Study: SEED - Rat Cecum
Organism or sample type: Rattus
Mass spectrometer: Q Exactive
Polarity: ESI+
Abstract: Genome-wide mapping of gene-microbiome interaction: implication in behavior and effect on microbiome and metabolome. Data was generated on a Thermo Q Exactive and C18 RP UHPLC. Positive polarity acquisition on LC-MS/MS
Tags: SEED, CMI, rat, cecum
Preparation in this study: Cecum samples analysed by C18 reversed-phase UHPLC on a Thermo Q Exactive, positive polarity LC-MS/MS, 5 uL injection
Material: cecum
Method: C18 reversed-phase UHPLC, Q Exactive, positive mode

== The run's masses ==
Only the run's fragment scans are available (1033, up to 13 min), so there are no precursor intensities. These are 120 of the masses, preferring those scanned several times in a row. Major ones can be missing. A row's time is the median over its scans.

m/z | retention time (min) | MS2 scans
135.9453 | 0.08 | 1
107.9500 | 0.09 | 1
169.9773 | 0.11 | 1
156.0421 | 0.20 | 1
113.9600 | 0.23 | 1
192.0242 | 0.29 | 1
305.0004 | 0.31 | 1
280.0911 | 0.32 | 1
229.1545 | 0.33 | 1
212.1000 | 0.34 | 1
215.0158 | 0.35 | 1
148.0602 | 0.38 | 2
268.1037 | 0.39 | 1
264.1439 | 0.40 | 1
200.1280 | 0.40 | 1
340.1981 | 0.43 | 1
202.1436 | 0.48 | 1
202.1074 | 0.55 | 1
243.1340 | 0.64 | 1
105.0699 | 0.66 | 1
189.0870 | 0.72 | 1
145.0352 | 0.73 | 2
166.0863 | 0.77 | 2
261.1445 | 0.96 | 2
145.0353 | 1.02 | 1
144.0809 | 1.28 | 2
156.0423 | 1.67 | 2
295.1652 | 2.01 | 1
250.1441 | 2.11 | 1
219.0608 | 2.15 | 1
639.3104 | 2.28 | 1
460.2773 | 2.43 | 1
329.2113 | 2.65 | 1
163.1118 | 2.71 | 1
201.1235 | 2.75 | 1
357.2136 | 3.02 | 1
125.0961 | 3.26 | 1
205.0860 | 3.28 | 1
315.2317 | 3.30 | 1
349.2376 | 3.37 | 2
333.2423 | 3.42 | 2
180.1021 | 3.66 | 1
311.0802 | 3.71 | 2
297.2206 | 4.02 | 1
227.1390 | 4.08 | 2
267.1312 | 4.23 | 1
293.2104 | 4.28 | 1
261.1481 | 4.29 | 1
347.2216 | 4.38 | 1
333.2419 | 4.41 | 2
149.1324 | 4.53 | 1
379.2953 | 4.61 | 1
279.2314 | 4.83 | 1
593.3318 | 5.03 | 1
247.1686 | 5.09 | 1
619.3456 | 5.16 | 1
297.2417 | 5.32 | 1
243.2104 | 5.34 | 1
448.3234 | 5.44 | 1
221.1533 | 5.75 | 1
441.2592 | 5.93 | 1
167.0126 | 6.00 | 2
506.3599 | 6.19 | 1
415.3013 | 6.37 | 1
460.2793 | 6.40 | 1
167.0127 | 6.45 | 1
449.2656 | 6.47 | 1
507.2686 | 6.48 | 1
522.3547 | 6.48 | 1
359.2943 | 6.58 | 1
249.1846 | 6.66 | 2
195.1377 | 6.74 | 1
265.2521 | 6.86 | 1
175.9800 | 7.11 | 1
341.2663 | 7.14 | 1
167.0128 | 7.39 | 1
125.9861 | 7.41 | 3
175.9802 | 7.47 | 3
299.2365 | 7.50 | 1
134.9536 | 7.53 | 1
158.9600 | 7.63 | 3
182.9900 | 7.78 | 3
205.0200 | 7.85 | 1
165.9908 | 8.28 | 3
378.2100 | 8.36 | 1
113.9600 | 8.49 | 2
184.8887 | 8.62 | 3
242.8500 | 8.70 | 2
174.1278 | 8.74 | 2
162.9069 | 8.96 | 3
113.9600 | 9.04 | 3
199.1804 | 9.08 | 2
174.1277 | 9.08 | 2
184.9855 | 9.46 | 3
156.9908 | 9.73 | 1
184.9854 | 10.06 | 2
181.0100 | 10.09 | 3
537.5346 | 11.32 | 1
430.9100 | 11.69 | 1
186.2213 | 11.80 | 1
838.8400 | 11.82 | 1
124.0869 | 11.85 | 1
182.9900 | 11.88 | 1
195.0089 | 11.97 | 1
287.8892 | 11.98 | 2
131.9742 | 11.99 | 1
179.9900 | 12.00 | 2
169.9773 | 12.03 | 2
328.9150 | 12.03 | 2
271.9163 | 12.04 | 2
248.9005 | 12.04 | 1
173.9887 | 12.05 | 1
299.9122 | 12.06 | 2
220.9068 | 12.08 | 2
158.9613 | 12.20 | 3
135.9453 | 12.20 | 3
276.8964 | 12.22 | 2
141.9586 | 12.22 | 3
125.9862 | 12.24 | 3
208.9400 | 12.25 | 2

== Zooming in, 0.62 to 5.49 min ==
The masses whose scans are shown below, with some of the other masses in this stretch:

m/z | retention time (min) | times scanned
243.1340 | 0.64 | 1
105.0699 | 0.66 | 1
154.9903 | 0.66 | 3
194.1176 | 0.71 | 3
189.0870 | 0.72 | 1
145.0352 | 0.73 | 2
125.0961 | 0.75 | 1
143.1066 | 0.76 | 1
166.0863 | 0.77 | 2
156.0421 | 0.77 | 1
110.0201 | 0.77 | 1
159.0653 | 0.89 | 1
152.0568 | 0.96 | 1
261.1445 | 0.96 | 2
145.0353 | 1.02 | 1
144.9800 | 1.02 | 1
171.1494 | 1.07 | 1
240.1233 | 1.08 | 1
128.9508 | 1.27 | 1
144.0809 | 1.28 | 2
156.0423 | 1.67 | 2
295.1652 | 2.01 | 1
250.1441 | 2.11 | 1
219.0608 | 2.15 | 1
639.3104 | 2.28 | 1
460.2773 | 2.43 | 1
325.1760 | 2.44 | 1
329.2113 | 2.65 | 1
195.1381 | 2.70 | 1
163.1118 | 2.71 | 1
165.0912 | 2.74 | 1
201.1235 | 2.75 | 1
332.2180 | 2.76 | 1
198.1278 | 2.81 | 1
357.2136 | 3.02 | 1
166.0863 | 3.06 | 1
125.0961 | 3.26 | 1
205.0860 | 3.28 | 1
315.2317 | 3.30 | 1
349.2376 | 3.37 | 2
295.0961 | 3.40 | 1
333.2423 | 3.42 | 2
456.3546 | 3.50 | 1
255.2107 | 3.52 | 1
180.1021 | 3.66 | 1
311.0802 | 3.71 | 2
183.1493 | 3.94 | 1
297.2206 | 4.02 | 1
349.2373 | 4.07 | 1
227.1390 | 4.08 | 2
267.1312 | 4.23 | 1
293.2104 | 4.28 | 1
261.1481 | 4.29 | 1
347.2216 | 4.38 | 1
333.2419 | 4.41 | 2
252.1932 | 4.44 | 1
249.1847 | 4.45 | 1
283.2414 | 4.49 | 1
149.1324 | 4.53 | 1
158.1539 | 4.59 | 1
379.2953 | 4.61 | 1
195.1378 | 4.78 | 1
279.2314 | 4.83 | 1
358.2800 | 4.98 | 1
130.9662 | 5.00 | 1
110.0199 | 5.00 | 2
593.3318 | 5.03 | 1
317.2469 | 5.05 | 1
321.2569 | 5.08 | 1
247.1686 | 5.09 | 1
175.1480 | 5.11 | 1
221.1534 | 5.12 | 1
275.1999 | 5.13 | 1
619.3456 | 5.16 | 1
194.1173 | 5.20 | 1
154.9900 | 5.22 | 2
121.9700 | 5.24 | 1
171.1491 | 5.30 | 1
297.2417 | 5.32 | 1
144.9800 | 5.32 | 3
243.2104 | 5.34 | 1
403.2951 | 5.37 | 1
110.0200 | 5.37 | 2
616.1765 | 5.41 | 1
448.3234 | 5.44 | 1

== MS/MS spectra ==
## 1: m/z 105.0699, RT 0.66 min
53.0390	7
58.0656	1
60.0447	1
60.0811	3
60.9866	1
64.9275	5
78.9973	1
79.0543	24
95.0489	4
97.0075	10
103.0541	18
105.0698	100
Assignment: Ion formula C8H9+; adduct and structure open.

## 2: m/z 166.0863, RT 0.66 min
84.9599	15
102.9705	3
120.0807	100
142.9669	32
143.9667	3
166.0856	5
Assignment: C9H12NO2+; most likely C9H11NO2 as [M+H]+. No structure assigned. A better scan would help confirm this. Estimated probability 0.88.

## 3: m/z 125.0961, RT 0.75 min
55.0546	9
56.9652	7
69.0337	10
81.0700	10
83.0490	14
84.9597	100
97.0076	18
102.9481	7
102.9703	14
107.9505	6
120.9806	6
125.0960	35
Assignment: Best ion formula, uncertain: C8H13O+. Some main peaks are unassigned, so the spectrum may be mixed.

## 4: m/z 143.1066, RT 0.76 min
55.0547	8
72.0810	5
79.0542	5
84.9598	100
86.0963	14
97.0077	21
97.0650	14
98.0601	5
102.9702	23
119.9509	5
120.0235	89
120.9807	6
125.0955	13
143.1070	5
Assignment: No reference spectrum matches. Formula: undetermined. Precursor loses H2O to 125.0955, C2H6O to 97.0650. Fragments with one fitting formula: 97.0650 C6H9O+, 86.0963 C5H12N+, 55.0547 C4H7+.

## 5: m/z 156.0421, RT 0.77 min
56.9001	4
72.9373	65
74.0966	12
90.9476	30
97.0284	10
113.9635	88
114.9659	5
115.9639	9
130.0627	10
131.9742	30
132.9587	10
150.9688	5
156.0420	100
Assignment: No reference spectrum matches. Formula: undetermined. Fragments with one fitting formula: 97.0284 C5H5O2+.

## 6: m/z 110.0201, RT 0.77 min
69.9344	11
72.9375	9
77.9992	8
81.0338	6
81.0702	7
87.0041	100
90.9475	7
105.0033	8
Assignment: Likely inorganic or metal-containing ion. A better scan would help confirm this. Estimated probability 0.90.

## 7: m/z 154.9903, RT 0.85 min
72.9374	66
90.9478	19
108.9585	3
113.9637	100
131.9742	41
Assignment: Likely inorganic or metal-containing ion. Estimated probability 0.80.

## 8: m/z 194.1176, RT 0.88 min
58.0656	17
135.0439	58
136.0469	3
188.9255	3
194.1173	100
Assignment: [M]+ of C11H16NO2; best candidate, uncertain: (4-carboxyphenyl)methyl-trimethylazanium, C[N+](C)(C)Cc1ccc(C(=O)O)cc1. Estimated probability 0.57.
Candidates for C11H16NO2 [M]+, with the chance of each:
  (4-carboxyphenyl)methyl-trimethylazanium, C[N+](C)(C)Cc1ccc(C(=O)O)cc1 (0.57)
  (3-carboxyphenyl)methyl-trimethylazanium, C[N+](C)(C)Cc1cccc(C(=O)O)c1 (0.06)
  other (0.37)

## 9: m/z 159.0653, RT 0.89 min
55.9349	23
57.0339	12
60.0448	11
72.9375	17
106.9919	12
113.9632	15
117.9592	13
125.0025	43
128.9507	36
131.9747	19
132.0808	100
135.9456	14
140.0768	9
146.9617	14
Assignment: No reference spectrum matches. Formula: undetermined. Fragments with one fitting formula: 57.0339 C3H5O+.

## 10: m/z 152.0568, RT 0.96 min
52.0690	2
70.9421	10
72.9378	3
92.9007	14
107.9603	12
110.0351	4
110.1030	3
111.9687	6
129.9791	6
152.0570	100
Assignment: Ion formula C5H6N5O+; adduct and structure open. A better scan would help confirm this.

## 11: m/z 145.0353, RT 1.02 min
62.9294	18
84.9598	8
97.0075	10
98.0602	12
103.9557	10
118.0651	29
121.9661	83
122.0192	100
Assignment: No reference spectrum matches. Formula: undetermined.

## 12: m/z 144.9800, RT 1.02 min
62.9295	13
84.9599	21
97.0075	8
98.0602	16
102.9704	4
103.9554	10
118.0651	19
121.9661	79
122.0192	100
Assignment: Likely inorganic or metal-containing ion. Estimated probability 0.80.

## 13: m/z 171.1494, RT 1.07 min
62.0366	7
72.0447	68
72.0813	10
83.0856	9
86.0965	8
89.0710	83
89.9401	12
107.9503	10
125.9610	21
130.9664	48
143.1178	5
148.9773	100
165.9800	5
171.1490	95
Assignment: Best ion formula, uncertain: C9H19N2O+.

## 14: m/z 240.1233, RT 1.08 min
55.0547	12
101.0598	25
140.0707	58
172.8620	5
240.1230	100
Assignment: Best ion formula, uncertain: C12H18NO4+. Estimated probability 0.58.

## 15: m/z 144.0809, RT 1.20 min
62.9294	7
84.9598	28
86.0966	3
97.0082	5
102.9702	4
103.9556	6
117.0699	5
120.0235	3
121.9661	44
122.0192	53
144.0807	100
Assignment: Likely inorganic or metal-containing ion. A better scan would help confirm this. Estimated probability 0.78.

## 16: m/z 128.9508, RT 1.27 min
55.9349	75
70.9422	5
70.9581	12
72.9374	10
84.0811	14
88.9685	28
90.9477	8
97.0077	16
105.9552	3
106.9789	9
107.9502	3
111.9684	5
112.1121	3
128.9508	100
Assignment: Likely inorganic or metal-containing ion. Estimated probability 0.80.

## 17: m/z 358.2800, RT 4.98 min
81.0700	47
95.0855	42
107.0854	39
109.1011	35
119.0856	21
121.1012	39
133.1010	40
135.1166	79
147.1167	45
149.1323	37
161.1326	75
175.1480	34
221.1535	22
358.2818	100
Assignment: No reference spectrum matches. Formula: undetermined. Fragments with one fitting formula: 147.1167 C11H15+, 135.1166 C10H15+, 133.1010 C10H13+, 95.0855 C7H11+, 81.0700 C6H9+.

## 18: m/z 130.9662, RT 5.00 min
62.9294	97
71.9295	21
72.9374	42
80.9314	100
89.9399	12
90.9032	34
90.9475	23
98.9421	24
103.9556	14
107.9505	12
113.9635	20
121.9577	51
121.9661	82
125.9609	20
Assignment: Likely inorganic or metal-containing ion. Estimated probability 0.80.

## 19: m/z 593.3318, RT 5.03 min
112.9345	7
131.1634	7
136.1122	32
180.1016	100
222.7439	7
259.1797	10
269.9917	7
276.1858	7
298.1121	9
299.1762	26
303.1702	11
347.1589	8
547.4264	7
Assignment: [M+H]+ of C33H44N4O6; best candidate, uncertain: Urobilinogen, CCC1=C(C)C(Cc2[nH]c(Cc3[nH]c(CC4NC(=O)C(C)=C4CC)c(C)c3CCC(=O)O)c(CCC(=O)O)c2C)NC1=O. Estimated probability 0.58. Likely class: Tetrapyrroles and derivatives.
Candidates for C33H44N4O6 [M+H]+, with the chance of each:
  Urobilinogen, CCC1=C(C)C(Cc2[nH]c(Cc3[nH]c(CC4NC(=O)C(C)=C4CC)c(C)c3CCC(=O)O)c(CCC(=O)O)c2C)NC1=O (0.58)
  CCC1=C(C)C(Cc2[nH]c(Cc3[nH]c(CC4NC(=O)C(CC)=C4C)c(C)c3CCC(=O)O)c(CCC(=O)O)c2C)NC1=O (0.08)
  other (0.34)

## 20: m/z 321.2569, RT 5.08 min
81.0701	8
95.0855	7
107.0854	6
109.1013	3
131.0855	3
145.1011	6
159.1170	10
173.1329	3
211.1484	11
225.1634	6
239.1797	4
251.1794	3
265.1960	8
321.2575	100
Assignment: Best ion formula, uncertain: C24H33+. A better scan would help confirm this. Estimated probability 0.74.

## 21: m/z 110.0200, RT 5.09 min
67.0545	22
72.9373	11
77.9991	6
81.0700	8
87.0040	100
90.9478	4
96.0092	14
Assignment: Likely inorganic or metal-containing ion. A better scan would help confirm this. Estimated probability 0.90.

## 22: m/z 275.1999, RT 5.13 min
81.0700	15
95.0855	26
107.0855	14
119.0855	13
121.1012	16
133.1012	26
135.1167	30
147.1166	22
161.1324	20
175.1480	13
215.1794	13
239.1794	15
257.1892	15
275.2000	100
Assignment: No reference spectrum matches. Formula: undetermined. Precursor loses H2O to 257.1892, 2 H2O to 239.1794, C2H4O2 to 215.1794. Fragments with one fitting formula: 161.1324 C12H17+, 147.1166 C11H15+, 135.1167 C10H15+, 133.1012 C10H13+, 95.0855 C7H11+.

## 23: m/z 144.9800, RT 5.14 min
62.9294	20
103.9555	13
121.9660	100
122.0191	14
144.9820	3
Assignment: Likely inorganic or metal-containing ion. Estimated probability 0.80.

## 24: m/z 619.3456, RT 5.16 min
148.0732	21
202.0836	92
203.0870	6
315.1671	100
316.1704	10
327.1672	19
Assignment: Likely Stercobilinogen, CCC1C(=O)NC(Cc2[nH]c(Cc3[nH]c(CC4NC(=O)C(C)C4CC)c(C)c3CCC(=O)O)c(CCC(=O)O)c2C)C1C (C33H48N4O6, [M+Na]+). Estimated probability 0.77.
Candidates for C33H48N4O6 [M+Na]+, with the chance of each:
  Stercobilinogen, CCC1C(=O)NC(Cc2[nH]c(Cc3[nH]c(CC4NC(=O)C(C)C4CC)c(C)c3CCC(=O)O)c(CCC(=O)O)c2C)C1C (0.77)
  other (0.23)

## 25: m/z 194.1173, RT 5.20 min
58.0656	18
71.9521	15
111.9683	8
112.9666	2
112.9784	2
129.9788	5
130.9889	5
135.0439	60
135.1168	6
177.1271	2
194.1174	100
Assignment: C11H16NO2+; most likely C11H16NO2 as [M]+. No structure assigned. Estimated probability 0.80.
Candidates for C11H16NO2 [M]+, with the chance of each:
  (4-carboxyphenyl)methyl-trimethylazanium, C[N+](C)(C)Cc1ccc(C(=O)O)cc1 (0.48)
  (3-carboxyphenyl)methyl-trimethylazanium, C[N+](C)(C)Cc1cccc(C(=O)O)c1 (0.03)
  other (0.49)

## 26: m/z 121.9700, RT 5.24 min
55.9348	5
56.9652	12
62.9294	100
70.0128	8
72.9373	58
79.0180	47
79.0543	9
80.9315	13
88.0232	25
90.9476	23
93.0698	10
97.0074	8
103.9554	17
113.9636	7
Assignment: Likely inorganic or metal-containing ion. Estimated probability 0.80.

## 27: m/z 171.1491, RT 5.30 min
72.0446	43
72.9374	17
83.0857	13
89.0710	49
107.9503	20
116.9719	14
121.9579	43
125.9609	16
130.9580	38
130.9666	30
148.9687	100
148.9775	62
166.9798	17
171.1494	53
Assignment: C9H19N2O+; most likely C9H18N2O as [M+H]+. No structure assigned. Some main peaks are unassigned, so the spectrum may be mixed.

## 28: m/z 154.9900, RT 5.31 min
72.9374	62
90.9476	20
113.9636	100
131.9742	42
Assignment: Likely inorganic or metal-containing ion. Estimated probability 0.80.

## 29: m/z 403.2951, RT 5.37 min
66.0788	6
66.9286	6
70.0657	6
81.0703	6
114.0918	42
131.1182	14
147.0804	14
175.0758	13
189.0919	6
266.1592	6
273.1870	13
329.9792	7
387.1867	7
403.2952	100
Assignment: C24H39N2O3+; most likely C24H38N2O3 as [M+H]+. No structure assigned. Estimated probability 0.76.
Candidates for C24H38N2O3 [M+H]+, with the chance of each:
  CCCOc1cc(C)c2c(c1C)CC(C(C)C(=O)NCCN1CCOCC1)CC2 (0.10)
  other (0.90)

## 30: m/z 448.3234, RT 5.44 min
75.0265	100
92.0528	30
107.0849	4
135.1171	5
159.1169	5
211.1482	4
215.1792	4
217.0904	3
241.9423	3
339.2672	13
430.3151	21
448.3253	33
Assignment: Best ion formula, uncertain: C27H46NO2S+. Estimated probability 0.58.
Candidates for C27H47NO3S [M+H-H2O]+, with the chance of each:
  CSCCNC(=O)CCC(C)C1CCC2C3C(O)CC4CC(O)CCC4(C)C3CCC12C (0.41)
  CSCCNC(=O)CCC(C)C1CCC2C3CCC4CC(O)CCC4(C)C3CC(O)C12C (0.05)
  other (0.54)

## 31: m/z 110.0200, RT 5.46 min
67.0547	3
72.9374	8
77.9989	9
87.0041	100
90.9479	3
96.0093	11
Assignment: Likely inorganic or metal-containing ion. A better scan would help confirm this. Estimated probability 0.90.

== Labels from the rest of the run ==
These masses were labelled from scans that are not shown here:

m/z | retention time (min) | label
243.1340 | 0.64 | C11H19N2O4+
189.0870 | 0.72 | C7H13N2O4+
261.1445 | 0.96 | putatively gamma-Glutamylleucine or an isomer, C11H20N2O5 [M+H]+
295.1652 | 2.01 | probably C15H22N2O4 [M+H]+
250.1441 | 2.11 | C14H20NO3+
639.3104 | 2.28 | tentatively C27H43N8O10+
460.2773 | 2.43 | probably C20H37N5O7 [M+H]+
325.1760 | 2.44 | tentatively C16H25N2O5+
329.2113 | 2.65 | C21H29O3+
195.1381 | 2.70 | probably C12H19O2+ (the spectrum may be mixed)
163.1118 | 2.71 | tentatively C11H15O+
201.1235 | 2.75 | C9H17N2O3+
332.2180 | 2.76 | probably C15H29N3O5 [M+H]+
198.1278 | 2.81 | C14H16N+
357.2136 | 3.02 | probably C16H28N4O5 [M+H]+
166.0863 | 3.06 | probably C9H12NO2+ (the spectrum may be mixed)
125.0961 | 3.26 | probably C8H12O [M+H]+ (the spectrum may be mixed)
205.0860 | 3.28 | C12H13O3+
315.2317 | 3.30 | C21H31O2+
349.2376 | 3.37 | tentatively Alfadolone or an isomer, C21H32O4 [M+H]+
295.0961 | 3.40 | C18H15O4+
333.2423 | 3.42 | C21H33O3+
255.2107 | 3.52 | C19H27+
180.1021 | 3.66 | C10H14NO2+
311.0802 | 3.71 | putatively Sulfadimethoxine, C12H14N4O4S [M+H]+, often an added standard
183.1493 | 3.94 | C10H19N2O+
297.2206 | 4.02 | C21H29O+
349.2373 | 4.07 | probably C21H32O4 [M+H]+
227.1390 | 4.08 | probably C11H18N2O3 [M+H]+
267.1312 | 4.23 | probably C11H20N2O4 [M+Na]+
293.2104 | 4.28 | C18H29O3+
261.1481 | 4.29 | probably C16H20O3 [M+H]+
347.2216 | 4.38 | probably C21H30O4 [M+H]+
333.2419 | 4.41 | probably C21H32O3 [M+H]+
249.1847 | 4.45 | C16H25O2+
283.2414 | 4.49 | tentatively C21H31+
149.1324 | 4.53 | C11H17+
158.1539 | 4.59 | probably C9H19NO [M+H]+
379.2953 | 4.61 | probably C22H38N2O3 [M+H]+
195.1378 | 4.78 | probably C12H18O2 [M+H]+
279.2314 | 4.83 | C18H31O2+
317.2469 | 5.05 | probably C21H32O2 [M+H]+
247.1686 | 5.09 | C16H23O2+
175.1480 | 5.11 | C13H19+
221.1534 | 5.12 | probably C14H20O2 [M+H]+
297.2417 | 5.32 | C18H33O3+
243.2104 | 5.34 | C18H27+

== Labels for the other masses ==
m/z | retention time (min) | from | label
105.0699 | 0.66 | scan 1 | probably C8H9+
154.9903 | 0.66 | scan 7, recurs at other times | probably an inorganic or metal-containing ion (perhaps background, or a peak's tail)
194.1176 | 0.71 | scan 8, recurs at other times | tentatively (4-carboxyphenyl)methyl-trimethylazanium, C11H16NO2 [M]+, usually a lab contaminant (perhaps background, or a peak's tail)
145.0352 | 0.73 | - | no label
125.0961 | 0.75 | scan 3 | tentatively C8H13O+ (the spectrum may be mixed)
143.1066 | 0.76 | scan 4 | no label
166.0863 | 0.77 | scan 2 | probably C9H11NO2 [M+H]+
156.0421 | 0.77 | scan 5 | no label
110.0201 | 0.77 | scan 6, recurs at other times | probably an inorganic or metal-containing ion (perhaps background, or a peak's tail)
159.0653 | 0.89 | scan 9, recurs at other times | no label (perhaps background, or a peak's tail)
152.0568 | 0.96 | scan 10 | probably C5H6N5O+
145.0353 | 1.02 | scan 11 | no label
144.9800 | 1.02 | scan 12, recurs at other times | probably an inorganic or metal-containing ion (perhaps background, or a peak's tail)
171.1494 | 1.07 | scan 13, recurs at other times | tentatively C9H19N2O+ (perhaps background, or a peak's tail)
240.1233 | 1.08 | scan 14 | tentatively C12H18NO4+
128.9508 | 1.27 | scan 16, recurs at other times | probably an inorganic or metal-containing ion (perhaps background, or a peak's tail)
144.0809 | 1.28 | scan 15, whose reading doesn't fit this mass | no label
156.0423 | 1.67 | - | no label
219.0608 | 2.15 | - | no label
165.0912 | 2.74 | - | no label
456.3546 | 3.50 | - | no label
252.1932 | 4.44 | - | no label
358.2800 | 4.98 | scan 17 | no label
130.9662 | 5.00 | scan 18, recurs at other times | probably an inorganic or metal-containing ion (perhaps background, or a peak's tail)
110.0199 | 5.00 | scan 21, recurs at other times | probably an inorganic or metal-containing ion (perhaps background, or a peak's tail)
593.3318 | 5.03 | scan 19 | tentatively Urobilinogen, C33H44N4O6 [M+H]+
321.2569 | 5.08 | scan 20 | tentatively C24H33+
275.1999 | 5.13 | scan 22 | no label
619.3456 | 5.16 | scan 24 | likely Stercobilinogen, C33H48N4O6 [M+Na]+
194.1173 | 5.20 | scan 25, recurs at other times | probably C11H16NO2 [M]+ (perhaps background, or a peak's tail)
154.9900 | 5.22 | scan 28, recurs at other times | probably an inorganic or metal-containing ion (perhaps background, or a peak's tail)
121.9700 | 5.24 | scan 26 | probably an inorganic or metal-containing ion
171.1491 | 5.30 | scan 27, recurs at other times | probably C9H18N2O [M+H]+ (the spectrum may be mixed) (perhaps background, or a peak's tail)
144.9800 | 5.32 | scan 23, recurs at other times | probably an inorganic or metal-containing ion (perhaps background, or a peak's tail)
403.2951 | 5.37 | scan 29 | probably C24H38N2O3 [M+H]+
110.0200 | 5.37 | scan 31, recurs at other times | probably an inorganic or metal-containing ion (perhaps background, or a peak's tail)
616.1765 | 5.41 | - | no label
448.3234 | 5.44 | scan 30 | tentatively C27H46NO2S+